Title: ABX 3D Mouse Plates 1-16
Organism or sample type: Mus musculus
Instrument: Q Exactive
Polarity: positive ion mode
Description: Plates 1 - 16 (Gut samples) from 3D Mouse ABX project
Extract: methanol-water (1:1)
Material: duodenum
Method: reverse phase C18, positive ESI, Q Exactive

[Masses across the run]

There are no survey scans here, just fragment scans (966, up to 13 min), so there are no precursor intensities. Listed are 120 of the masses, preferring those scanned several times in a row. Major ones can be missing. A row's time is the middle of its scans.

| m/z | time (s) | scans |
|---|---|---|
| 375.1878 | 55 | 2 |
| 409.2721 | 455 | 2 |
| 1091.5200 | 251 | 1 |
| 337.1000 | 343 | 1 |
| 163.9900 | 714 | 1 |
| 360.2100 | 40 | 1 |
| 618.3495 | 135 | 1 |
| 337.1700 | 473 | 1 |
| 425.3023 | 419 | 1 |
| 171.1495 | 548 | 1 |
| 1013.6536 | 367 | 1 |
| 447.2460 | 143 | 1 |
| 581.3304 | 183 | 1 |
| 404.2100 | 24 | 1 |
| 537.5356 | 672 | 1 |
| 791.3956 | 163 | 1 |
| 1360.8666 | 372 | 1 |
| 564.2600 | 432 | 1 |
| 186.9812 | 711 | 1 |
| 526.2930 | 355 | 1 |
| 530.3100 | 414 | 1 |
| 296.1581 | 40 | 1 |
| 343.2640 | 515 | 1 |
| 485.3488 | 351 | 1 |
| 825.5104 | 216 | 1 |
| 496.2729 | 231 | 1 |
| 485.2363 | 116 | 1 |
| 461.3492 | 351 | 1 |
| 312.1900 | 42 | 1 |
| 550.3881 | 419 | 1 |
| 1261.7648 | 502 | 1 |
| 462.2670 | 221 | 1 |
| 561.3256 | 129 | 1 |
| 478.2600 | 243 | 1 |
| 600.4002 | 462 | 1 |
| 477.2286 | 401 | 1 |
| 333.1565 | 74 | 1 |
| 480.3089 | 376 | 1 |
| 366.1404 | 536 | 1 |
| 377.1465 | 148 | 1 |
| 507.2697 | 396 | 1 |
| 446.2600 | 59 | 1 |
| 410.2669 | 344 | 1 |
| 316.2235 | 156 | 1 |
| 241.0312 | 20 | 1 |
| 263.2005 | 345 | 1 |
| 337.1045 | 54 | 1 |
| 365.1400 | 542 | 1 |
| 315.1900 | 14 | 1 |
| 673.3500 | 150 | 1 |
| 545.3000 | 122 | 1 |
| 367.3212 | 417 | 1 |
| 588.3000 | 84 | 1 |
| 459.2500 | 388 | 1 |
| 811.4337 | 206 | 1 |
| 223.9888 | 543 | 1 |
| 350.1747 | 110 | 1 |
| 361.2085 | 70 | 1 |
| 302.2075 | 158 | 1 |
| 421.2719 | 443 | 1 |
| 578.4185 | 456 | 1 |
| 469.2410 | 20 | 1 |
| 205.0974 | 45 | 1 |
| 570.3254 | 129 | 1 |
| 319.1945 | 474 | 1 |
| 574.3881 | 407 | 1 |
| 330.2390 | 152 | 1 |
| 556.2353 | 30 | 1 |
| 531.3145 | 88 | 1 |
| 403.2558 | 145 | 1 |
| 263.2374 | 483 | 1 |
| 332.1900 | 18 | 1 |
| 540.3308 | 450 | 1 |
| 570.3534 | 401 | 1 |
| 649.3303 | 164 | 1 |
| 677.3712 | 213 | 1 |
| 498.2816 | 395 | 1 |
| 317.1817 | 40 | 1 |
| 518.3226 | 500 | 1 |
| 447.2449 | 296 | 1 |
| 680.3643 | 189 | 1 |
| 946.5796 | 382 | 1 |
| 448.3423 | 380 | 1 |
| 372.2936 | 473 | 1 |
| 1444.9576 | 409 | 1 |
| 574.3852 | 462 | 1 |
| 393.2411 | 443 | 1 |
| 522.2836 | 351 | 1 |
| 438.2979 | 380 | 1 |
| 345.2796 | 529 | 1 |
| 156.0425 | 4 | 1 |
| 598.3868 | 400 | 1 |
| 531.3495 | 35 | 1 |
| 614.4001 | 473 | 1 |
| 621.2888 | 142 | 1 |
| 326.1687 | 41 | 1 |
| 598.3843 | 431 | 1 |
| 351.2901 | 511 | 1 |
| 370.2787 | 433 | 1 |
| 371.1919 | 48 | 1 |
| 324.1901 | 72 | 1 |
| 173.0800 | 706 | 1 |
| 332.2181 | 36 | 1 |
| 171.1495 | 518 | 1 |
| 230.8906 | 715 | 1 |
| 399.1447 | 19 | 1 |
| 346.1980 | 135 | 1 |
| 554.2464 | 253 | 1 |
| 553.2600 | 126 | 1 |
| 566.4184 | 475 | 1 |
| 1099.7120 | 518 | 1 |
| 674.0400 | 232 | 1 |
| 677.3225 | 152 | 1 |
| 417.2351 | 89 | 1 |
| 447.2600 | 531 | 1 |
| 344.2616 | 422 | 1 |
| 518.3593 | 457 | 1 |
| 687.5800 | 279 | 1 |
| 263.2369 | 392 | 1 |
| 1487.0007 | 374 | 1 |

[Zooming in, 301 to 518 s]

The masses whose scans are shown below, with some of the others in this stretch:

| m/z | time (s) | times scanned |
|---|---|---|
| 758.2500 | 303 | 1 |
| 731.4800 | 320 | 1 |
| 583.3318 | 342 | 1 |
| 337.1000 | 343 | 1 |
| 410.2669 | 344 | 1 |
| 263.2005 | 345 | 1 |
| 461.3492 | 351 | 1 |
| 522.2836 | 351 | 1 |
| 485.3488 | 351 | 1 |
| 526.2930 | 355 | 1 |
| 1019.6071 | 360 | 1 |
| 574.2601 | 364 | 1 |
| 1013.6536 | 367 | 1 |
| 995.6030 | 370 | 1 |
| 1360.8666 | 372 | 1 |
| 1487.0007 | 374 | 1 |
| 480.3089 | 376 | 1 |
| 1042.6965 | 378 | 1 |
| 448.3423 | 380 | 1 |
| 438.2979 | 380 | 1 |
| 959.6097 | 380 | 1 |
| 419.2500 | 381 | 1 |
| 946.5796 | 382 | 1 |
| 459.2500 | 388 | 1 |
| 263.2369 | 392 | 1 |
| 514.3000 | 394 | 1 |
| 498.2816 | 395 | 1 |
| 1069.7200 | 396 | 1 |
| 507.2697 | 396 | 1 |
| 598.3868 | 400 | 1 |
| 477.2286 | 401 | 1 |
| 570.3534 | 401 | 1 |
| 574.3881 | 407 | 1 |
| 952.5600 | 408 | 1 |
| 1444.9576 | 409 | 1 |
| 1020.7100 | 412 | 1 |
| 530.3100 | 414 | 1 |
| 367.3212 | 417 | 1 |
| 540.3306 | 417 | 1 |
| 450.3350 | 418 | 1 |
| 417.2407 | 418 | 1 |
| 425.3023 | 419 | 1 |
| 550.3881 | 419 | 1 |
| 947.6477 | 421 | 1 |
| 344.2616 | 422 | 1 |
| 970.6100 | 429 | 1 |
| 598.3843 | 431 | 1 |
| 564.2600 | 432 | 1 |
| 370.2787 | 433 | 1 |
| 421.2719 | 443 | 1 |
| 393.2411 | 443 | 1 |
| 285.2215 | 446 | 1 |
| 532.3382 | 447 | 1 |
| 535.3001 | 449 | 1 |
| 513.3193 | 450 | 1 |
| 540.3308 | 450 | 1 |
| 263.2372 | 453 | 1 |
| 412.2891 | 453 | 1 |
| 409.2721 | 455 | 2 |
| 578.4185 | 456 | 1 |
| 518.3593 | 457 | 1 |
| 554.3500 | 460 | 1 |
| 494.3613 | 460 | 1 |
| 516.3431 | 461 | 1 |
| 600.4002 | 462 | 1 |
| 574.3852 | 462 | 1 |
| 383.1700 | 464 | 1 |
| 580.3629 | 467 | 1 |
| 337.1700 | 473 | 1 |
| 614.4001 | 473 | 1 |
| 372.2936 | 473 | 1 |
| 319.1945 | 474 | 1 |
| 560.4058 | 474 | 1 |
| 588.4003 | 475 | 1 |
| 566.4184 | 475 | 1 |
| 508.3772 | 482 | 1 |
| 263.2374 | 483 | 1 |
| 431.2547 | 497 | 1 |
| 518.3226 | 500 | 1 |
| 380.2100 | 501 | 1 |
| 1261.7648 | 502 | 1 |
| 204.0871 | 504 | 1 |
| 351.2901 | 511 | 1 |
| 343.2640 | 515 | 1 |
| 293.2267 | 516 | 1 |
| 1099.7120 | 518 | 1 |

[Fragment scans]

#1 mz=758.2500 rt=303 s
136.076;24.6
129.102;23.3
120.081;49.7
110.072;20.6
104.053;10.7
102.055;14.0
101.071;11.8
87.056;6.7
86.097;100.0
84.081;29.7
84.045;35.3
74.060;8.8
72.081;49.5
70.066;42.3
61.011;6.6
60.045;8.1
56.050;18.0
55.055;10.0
Low-mass fragments fit 136.076 C8H10NO+, 120.081 C8H10N+, 110.072 C5H8N3+, 102.055 C4H8NO2+, 101.071 C4H9N2O+, 87.056 C3H7N2O+, 86.097 C5H12N+, 84.081 C5H10N+, 84.045 C4H6NO+, 74.060 C3H8NO+, 72.081 C4H10N+, 70.066 C4H8N+, 60.045 C2H6NO+, 56.050 C3H6N+, 55.055 C4H7+. Possible markers: 136.076 (tyrosine immonium), 120.081 (phenylalanine immonium), 110.072 (histidine immonium).

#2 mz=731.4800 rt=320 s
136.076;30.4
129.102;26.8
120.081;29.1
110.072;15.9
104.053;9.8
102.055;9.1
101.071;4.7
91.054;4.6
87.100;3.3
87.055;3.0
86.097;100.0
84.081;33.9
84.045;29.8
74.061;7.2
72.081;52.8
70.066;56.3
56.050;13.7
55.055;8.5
Ranked ion formulas (unconfirmed): C36H67N4O11+, score 0.09. Low-mass fragments fit 136.076 C8H10NO+, 120.081 C8H10N+, 110.072 C5H8N3+, 102.055 C4H8NO2+, 86.097 C5H12N+, 84.081 C5H10N+, 84.045 C4H6NO+, 74.061 C3H8NO+, 72.081 C4H10N+, 70.066 C4H8N+, 56.050 C3H6N+, 55.055 C4H7+. Possible markers: 136.076 (tyrosine immonium), 120.081 (phenylalanine immonium), 110.072 (histidine immonium).

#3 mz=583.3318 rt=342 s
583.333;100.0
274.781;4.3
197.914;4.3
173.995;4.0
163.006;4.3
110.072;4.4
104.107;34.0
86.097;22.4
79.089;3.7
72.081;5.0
Low-mass fragments fit 104.107 C5H14NO+, 86.097 C5H12N+, 72.081 C4H10N+. Possible markers: 104.107 (choline), 86.097 (leucine or isoleucine immonium).

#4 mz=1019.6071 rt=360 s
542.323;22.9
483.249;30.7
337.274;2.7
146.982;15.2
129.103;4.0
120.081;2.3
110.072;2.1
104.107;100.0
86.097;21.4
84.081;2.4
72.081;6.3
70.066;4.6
Low-mass fragments fit 104.107 C5H14NO+, 86.097 C5H12N+, 72.081 C4H10N+. Possible markers: 104.107 (choline), 86.097 (leucine or isoleucine immonium).

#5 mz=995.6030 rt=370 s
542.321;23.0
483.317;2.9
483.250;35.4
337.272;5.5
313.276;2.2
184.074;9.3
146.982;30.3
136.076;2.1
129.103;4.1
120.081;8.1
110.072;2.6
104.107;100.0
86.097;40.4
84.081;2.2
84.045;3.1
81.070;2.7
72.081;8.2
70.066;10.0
Low-mass fragments fit 120.081 C8H10N+, 104.107 C5H14NO+, 86.097 C5H12N+, 72.081 C4H10N+, 70.066 C4H8N+. Possible markers: 104.107 (choline).

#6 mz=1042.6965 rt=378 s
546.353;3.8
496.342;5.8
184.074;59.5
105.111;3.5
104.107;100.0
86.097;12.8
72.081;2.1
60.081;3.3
Low-mass fragments fit 104.107 C5H14NO+, 86.097 C5H12N+. Possible markers: 104.107 (choline).

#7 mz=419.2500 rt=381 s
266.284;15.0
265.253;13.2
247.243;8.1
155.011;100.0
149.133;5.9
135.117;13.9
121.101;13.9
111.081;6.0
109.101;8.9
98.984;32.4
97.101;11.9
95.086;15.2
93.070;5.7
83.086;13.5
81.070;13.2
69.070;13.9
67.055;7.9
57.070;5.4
Low-mass fragments fit 149.133 C11H17+, 135.117 C10H15+, 121.101 C9H13+, 111.081 C7H11O+, 109.101 C8H13+, 97.101 C7H13+, 95.086 C7H11+, 93.070 C7H9+, 83.086 C6H11+, 81.070 C6H9+, 69.070 C5H9+, 67.055 C5H7+, 57.070 C4H9+.

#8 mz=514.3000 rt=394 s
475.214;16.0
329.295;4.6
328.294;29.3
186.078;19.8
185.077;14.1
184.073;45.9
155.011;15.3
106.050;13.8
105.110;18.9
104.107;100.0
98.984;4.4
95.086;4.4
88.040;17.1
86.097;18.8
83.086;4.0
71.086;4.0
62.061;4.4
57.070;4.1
Low-mass fragments fit 106.050 C3H8NO3+, 104.107 C5H14NO+, 88.040 C3H6NO2+, 86.097 C5H12N+. Possible markers: 104.107 (choline).

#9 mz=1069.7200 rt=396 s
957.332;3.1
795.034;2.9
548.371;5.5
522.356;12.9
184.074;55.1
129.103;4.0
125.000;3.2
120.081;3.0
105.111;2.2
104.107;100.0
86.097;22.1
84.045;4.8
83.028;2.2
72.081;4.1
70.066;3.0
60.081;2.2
Likely the lipid LPC 18:0 (C26H54NO7P, [2M+Na]+). This ion alone may not settle the call.
Peak formulas, by exact mass:
  72.081: C4H10N+
  84.045: C4H6NO+
  86.097: C5H12N+
  104.107: C5H14NO+

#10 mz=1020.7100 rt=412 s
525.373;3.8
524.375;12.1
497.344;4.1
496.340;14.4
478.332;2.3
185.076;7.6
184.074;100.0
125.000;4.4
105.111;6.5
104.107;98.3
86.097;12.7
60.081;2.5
Low-mass fragments fit 104.107 C5H14NO+, 86.097 C5H12N+. Possible markers: 104.107 (choline).

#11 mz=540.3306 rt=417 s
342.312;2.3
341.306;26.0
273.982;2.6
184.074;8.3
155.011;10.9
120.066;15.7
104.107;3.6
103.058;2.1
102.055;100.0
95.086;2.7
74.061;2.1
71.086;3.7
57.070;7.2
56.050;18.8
C25H51NO9P+; most likely C25H50NO9P as [M+H]+. No structure assigned. Class: Glycerophospholipids.
Ranked candidates for C25H50NO9P [M+H]+:
  CCCCCCCCCCCCCCCCCC(=O)OCC(O)COP(=O)(O)OC(C)C(N)C(=O)O: 0.28
  CCCCCCCCCCCCCCCCCC(=O)OCC(O)COP(=O)(O)OCC(NC)C(=O)O: 0.09
  CCCCCCCCCCCCCCCCCC(=O)OCC(O)COP(=O)(O)OCC(N)C(=O)OC: 0.03
  other: 0.60
Peak formulas, by exact mass:
  56.050: C3H6N+
  57.070: C4H9+
  102.055: C4H8NO2+
  120.066: C4H10NO3+
  155.011: C3H8O5P+
  184.074: C5H15NO4P+
  341.306: C21H41O3+

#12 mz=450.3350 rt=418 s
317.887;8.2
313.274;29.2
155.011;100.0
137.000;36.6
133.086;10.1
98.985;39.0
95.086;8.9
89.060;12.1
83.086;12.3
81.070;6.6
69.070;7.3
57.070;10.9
Best ion formula, uncertain: C23H49NO5P+. This ion alone may not settle the call.
Peak formulas, by exact mass:
  57.070: C4H9+
  69.070: C5H9+
  81.070: C6H9+
  83.086: C6H11+
  95.086: C7H11+
  98.985: H4O4P+
  137.000: C3H6O4P+
  155.011: C3H8O5P+

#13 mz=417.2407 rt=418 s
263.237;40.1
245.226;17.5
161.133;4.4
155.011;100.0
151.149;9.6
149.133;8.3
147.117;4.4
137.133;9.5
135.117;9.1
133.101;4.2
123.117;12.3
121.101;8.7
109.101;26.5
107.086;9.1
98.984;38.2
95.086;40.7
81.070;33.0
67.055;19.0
Best ion formula, uncertain: C21H38O6P+.
Ranked candidates for C21H37O6P [M+H]+:
  CPA(18:2(9Z,12Z)/0:0), CCCCCC=CCC=CCCCCCCCC(=O)OCC1COP(=O)(O)O1: 0.43
  other: 0.57
Peak formulas, by exact mass:
  67.055: C5H7+
  81.070: C6H9+
  95.086: C7H11+
  98.984: H4O4P+
  107.086: C8H11+
  109.101: C8H13+
  121.101: C9H13+
  123.117: C9H15+
  133.101: C10H13+
  135.117: C10H15+
  137.133: C10H17+
  147.117: C11H15+
  149.133: C11H17+
  151.149: C11H19+
  155.011: C3H8O5P+
  161.133: C12H17+
  245.226: C18H29+
  263.237: C18H31O+

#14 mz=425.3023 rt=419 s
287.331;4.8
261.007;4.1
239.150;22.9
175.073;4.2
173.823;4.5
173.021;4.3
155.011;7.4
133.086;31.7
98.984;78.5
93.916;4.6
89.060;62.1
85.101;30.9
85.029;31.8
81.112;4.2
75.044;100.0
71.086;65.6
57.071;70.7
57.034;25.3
A weak lead: LPA O-18:0, C21H45O6P, [M+H]+. A better scan would help confirm this.
Peak formulas, by exact mass:
  57.034: C3H5O+
  57.071: C4H9+
  71.086: C5H11+
  75.044: C3H7O2+
  85.029: C4H5O2+
  85.101: C6H13+
  98.984: H4O4P+
  155.011: C3H8O5P+
  173.021: C3H10O6P+

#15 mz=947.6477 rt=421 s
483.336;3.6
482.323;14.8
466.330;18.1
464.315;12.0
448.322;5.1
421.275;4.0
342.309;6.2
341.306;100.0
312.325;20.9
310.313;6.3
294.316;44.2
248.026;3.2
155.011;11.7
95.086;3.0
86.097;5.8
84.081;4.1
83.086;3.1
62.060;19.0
Low-mass fragments fit 86.097 C5H12N+, 62.060 C2H8NO+.

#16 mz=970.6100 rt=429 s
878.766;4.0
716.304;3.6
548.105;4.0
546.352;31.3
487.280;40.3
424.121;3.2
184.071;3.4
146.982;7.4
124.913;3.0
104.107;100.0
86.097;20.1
Low-mass fragments fit 104.107 C5H14NO+, 86.097 C5H12N+. Possible markers: 104.107 (choline).

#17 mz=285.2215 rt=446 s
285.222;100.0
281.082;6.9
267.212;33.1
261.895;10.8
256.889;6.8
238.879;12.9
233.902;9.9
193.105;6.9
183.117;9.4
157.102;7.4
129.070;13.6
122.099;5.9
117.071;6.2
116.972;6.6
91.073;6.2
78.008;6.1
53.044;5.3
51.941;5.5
Ion formula C20H29O+; adduct and structure open.

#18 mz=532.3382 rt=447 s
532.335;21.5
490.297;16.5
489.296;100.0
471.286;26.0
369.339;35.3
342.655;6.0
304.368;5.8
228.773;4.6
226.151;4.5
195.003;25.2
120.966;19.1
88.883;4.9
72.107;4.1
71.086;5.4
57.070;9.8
A weak lead: LPE 20:0, C25H52NO7P, [M+Na]+.
Peak formulas, by exact mass:
  57.070: C4H9+
  71.086: C5H11+
  195.003: C3H9NaO6P+
  471.286: C23H45NaO6P+ (C2H7NO lost)
  489.296: C23H47NaO7P+ (C2H5N lost)
  532.335: precursor

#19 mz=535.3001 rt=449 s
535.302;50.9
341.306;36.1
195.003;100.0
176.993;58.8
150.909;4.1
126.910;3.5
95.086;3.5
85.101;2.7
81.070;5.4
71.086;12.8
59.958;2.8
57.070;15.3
Lipid LPG 18:0 (C24H49O9P, [M+Na]+); chains and positions are not fixed.
Peak formulas, by exact mass:
  57.070: C4H9+
  71.086: C5H11+
  81.070: C6H9+
  176.993: C3H7NaO5P+
  195.003: C3H9NaO6P+
  341.306: C21H41O3+
  535.302: precursor

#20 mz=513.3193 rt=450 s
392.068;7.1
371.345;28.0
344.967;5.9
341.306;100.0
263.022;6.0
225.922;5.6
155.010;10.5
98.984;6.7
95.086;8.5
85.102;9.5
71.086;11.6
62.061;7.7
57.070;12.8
Comes out with scan 19, and together they fit one molecule, C24H49O9P, as [M+Na]+ there and [M+H]+ here. A weak lead: LPG 18:0, C24H49O9P, [M+H]+.
Peak formulas, by exact mass:
  57.070: C4H9+
  71.086: C5H11+
  85.102: C6H13+
  95.086: C7H11+
  98.984: H4O4P+
  155.010: C3H8O5P+
  341.306: C21H41O3+

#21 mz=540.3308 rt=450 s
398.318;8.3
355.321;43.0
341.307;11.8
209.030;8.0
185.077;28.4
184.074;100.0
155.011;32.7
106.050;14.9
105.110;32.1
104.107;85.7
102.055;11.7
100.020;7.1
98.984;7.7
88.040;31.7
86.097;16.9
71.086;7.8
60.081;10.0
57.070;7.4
A weak lead: LPS 19:0, C25H50NO9P, [M+H]+.
Peak formulas, by exact mass:
  57.070: C4H9+
  60.081: C3H10N+
  71.086: C5H11+
  86.097: C5H12N+
  88.040: C3H6NO2+
  98.984: H4O4P+
  102.055: C4H8NO2+
  104.107: C5H14NO+
  106.050: C3H8NO3+
  155.011: C3H8O5P+
  184.074: C5H15NO4P+
  341.307: C24H39N+•
  355.321: C22H43O3+

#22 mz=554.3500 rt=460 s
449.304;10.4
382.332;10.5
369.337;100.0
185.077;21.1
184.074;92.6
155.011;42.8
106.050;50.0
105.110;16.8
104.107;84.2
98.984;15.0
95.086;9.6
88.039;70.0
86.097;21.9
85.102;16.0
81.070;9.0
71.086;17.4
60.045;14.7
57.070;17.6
Low-mass fragments fit 106.050 C3H8NO3+, 104.107 C5H14NO+, 95.086 C7H11+, 88.039 C3H6NO2+, 86.097 C5H12N+, 85.102 C6H13+, 81.070 C6H9+, 71.086 C5H11+, 60.045 C2H6NO+, 57.070 C4H9+. Possible markers: 104.107 (choline).

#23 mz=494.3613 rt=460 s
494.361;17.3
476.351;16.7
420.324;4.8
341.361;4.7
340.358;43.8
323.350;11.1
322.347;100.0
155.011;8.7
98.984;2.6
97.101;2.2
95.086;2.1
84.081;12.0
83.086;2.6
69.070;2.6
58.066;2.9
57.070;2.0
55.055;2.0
[M+H]+ of LPE O-20:1, C25H52NO6P; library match, given at the level the spectrum supports.
Peak formulas, by exact mass:
  155.011: C3H8O5P+
  322.347: C22H44N+
  340.358: C22H46NO+
  420.324: C22H47NO4P+ (C3H6O2 lost)
  476.351: C25H51NO5P+ (H2O lost)
  494.361: precursor

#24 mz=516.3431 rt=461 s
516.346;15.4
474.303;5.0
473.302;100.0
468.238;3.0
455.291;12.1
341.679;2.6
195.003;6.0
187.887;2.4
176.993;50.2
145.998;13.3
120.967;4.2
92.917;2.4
Comes out with scan 23, and together they fit one molecule, C25H52NO6P, as [M+H]+ there and [M+Na]+ here. Likely the lipid LPE O-20:1 (C25H52NO6P, [M+Na]+).
Peak formulas, by exact mass:
  145.998: C2H6NNaO3P+
  176.993: C3H7NaO5P+
  195.003: C3H9NaO6P+
  455.291: C23H45NaO5P+ (C2H7NO lost)
  473.302: C23H47NaO6P+ (C2H5N lost)
  516.346: precursor

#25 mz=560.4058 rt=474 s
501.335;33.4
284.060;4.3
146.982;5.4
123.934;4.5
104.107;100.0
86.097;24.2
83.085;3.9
Likely the lipid LPC O-20:0 (C28H60NO6P, [M+Na]+).
Peak formulas, by exact mass:
  86.097: C5H12N+
  104.107: C5H14NO+
  146.982: C2H5NaO4P+
  501.335: C25H51NaO6P+ (C3H9N lost)

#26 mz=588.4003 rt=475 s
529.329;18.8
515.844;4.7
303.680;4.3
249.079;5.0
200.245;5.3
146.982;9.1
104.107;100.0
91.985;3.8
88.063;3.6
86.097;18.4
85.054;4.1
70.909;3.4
A weak lead: LPC 21:0, C29H60NO7P, [M+Na]+.
Peak formulas, by exact mass:
  86.097: C5H12N+
  104.107: C5H14NO+
  146.982: C2H5NaO4P+
  529.329: C26H51NaO7P+ (C3H9N lost)

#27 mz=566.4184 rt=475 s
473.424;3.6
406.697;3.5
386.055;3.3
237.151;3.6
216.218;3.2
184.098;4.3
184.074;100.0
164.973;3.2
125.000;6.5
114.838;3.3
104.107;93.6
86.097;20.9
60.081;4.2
Elutes with scan 26, and the two masses fit one molecule, C29H60NO7P, as [M+Na]+ there and [M+H]+ here. Lipid: LPC 21:0 (C29H60NO7P, [M+H]+).
Peak formulas, by exact mass:
  60.081: C3H10N+
  86.097: C5H12N+
  104.107: C5H14NO+
  125.000: C2H6O4P+
  184.074: C5H15NO4P+
  184.098: C9H14NO3+

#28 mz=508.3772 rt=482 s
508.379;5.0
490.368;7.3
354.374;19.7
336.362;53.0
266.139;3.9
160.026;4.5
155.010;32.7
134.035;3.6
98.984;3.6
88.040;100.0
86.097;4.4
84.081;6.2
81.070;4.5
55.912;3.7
A weak lead: LPE O-21:1, C26H54NO6P, [M+H]+.
Peak formulas, by exact mass:
  81.070: C6H9+
  84.081: C5H10N+
  86.097: C5H12N+
  88.040: C3H6NO2+
  155.010: C3H8O5P+
  336.362: C23H46N+
  354.374: C23H48NO+
  490.368: C26H53NO5P+ (H2O lost)
  508.379: precursor

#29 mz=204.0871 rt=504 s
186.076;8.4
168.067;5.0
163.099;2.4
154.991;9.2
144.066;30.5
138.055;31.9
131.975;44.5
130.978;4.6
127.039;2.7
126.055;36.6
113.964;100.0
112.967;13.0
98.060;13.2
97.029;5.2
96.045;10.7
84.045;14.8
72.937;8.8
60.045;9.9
Tentatively N-acetylglucosamine, CC(=O)NC1C(O)OC(CO)C(O)C1O (C8H15NO6, [M+H-H2O]+). Much of the strong signal is not assigned to this ion.

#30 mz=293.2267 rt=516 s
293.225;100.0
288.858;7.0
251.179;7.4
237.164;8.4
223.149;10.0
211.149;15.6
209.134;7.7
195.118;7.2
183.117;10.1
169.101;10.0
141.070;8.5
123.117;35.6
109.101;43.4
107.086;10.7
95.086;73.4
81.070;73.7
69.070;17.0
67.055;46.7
Ranked ion formulas (unconfirmed): C22H29+, score 0.84. Assuming C22H29+: assigned product ions: 251.179 C19H23+, 237.164 C18H21+, 223.149 C17H19+, 211.149 C16H19+, 195.118 C15H15+, 183.117 C14H15+, 169.101 C13H13+, 141.070 C11H9+, 123.117 C9H15+, 109.101 C8H13+, 107.086 C8H11+, 95.086 C7H11+, 81.070 C6H9+, 69.070 C5H9+, 67.055 C5H7+. Neutral losses: C3H6 to 251.179, C4H8 to 237.164.

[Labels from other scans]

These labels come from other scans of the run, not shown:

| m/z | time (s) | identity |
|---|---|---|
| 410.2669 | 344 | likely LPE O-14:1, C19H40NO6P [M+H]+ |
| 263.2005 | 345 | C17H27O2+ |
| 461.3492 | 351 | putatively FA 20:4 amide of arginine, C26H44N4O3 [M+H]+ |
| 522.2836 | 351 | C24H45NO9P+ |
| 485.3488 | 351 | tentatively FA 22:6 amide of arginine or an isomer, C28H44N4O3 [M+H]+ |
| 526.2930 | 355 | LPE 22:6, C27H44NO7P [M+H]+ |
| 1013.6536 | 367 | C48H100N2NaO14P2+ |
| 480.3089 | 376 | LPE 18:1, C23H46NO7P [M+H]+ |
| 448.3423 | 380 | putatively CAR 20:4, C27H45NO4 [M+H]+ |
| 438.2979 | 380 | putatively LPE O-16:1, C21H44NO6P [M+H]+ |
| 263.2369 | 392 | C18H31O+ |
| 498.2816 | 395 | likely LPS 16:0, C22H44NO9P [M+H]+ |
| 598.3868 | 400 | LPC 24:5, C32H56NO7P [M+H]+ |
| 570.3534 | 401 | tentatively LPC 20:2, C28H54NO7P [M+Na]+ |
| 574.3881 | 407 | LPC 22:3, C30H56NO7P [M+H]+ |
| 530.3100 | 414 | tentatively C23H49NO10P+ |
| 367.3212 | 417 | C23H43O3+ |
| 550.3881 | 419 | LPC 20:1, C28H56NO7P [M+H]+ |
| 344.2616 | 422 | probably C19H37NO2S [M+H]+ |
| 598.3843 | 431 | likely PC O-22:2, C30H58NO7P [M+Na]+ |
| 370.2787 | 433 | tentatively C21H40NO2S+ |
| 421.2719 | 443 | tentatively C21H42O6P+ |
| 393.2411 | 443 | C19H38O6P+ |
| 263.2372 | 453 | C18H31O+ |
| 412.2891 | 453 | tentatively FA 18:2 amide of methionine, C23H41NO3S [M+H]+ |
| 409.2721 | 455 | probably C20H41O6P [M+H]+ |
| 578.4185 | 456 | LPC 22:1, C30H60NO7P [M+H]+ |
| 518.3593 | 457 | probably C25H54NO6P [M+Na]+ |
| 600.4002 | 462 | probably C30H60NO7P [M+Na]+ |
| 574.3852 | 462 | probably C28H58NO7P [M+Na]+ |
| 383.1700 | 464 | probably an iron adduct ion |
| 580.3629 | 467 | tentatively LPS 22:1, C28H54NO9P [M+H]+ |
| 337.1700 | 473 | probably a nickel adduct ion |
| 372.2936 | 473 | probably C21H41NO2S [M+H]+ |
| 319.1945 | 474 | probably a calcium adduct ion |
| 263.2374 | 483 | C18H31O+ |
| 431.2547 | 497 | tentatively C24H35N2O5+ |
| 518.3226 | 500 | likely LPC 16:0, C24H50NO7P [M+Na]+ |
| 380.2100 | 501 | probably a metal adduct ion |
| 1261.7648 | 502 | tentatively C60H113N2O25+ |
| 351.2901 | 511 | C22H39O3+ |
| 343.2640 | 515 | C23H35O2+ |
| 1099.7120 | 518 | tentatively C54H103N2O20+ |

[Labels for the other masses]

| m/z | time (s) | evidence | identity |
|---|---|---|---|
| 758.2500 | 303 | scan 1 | no label |
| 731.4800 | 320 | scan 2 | no label |
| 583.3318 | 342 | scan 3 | no label |
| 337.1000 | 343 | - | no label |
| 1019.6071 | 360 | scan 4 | no label |
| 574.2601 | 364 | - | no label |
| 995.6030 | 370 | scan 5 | no label |
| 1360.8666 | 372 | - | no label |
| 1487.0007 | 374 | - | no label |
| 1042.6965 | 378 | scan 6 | no label |
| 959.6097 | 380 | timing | probably [2M+H]+ of the molecule that gives 480.3089 (LPE 18:1) |
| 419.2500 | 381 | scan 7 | no label |
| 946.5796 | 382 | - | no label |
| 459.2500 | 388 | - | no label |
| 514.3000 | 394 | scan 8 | no label |
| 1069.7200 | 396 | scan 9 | likely LPC 18:0, C26H54NO7P [2M+Na]+ |
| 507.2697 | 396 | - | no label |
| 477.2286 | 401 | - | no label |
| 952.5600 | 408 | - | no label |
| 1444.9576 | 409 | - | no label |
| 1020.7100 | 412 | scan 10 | no label |
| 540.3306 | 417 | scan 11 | probably C25H50NO9P [M+H]+ |
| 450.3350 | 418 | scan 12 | tentatively C23H49NO5P+ |
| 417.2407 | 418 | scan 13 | tentatively C21H38O6P+ |
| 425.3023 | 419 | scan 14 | tentatively LPA O-18:0, C21H45O6P [M+H]+ |
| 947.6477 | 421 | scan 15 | no label |
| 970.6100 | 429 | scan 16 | no label |
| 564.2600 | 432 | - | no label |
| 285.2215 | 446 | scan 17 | probably C20H29O+ |
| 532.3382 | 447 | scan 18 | tentatively LPE 20:0, C25H52NO7P [M+Na]+ |
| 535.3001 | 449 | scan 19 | LPG 18:0, C24H49O9P [M+Na]+ |
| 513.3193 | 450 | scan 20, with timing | probably [M+H]+ of the molecule that gives 535.3001 (LPG 18:0) |
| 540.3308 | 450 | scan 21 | tentatively LPS 19:0, C25H50NO9P [M+H]+ |
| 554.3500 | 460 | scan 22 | no label |
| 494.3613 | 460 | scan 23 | putatively LPE O-20:1, C25H52NO6P [M+H]+ |
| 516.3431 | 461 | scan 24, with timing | probably [M+Na]+ of the molecule that gives 494.3613 (putatively LPE O-20:1) |
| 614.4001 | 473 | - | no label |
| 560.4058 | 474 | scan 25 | likely LPC O-20:0, C28H60NO6P [M+Na]+ |
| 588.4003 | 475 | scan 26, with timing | probably [M+Na]+ of the molecule that gives 566.4184 (LPC 21:0) |
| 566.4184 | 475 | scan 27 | LPC 21:0, C29H60NO7P [M+H]+ |
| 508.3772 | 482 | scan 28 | tentatively LPE O-21:1, C26H54NO6P [M+H]+ |
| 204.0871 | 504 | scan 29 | tentatively N-acetylglucosamine, C8H15NO6 [M+H-H2O]+ (the spectrum may be mixed) |
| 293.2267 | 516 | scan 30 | no label |

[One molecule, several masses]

- At 376 s, 2 masses probably come from one molecule, LPE 18:1 (C23H46NO7P): 480.3089 [M+H]+ and 959.6097 [2M+H]+.
- At 449 s, 2 masses probably come from one molecule, LPG 18:0 (C24H49O9P): 535.3001 [M+Na]+ and 513.3193 [M+H]+.
- At 460 s, 2 masses probably come from one molecule, putatively LPE O-20:1 (C25H52NO6P): 494.3613 [M+H]+ and 516.3431 [M+Na]+.
- At 475 s, 2 masses probably come from one molecule, LPC 21:0 (C29H60NO7P): 566.4184 [M+H]+ and 588.4003 [M+Na]+.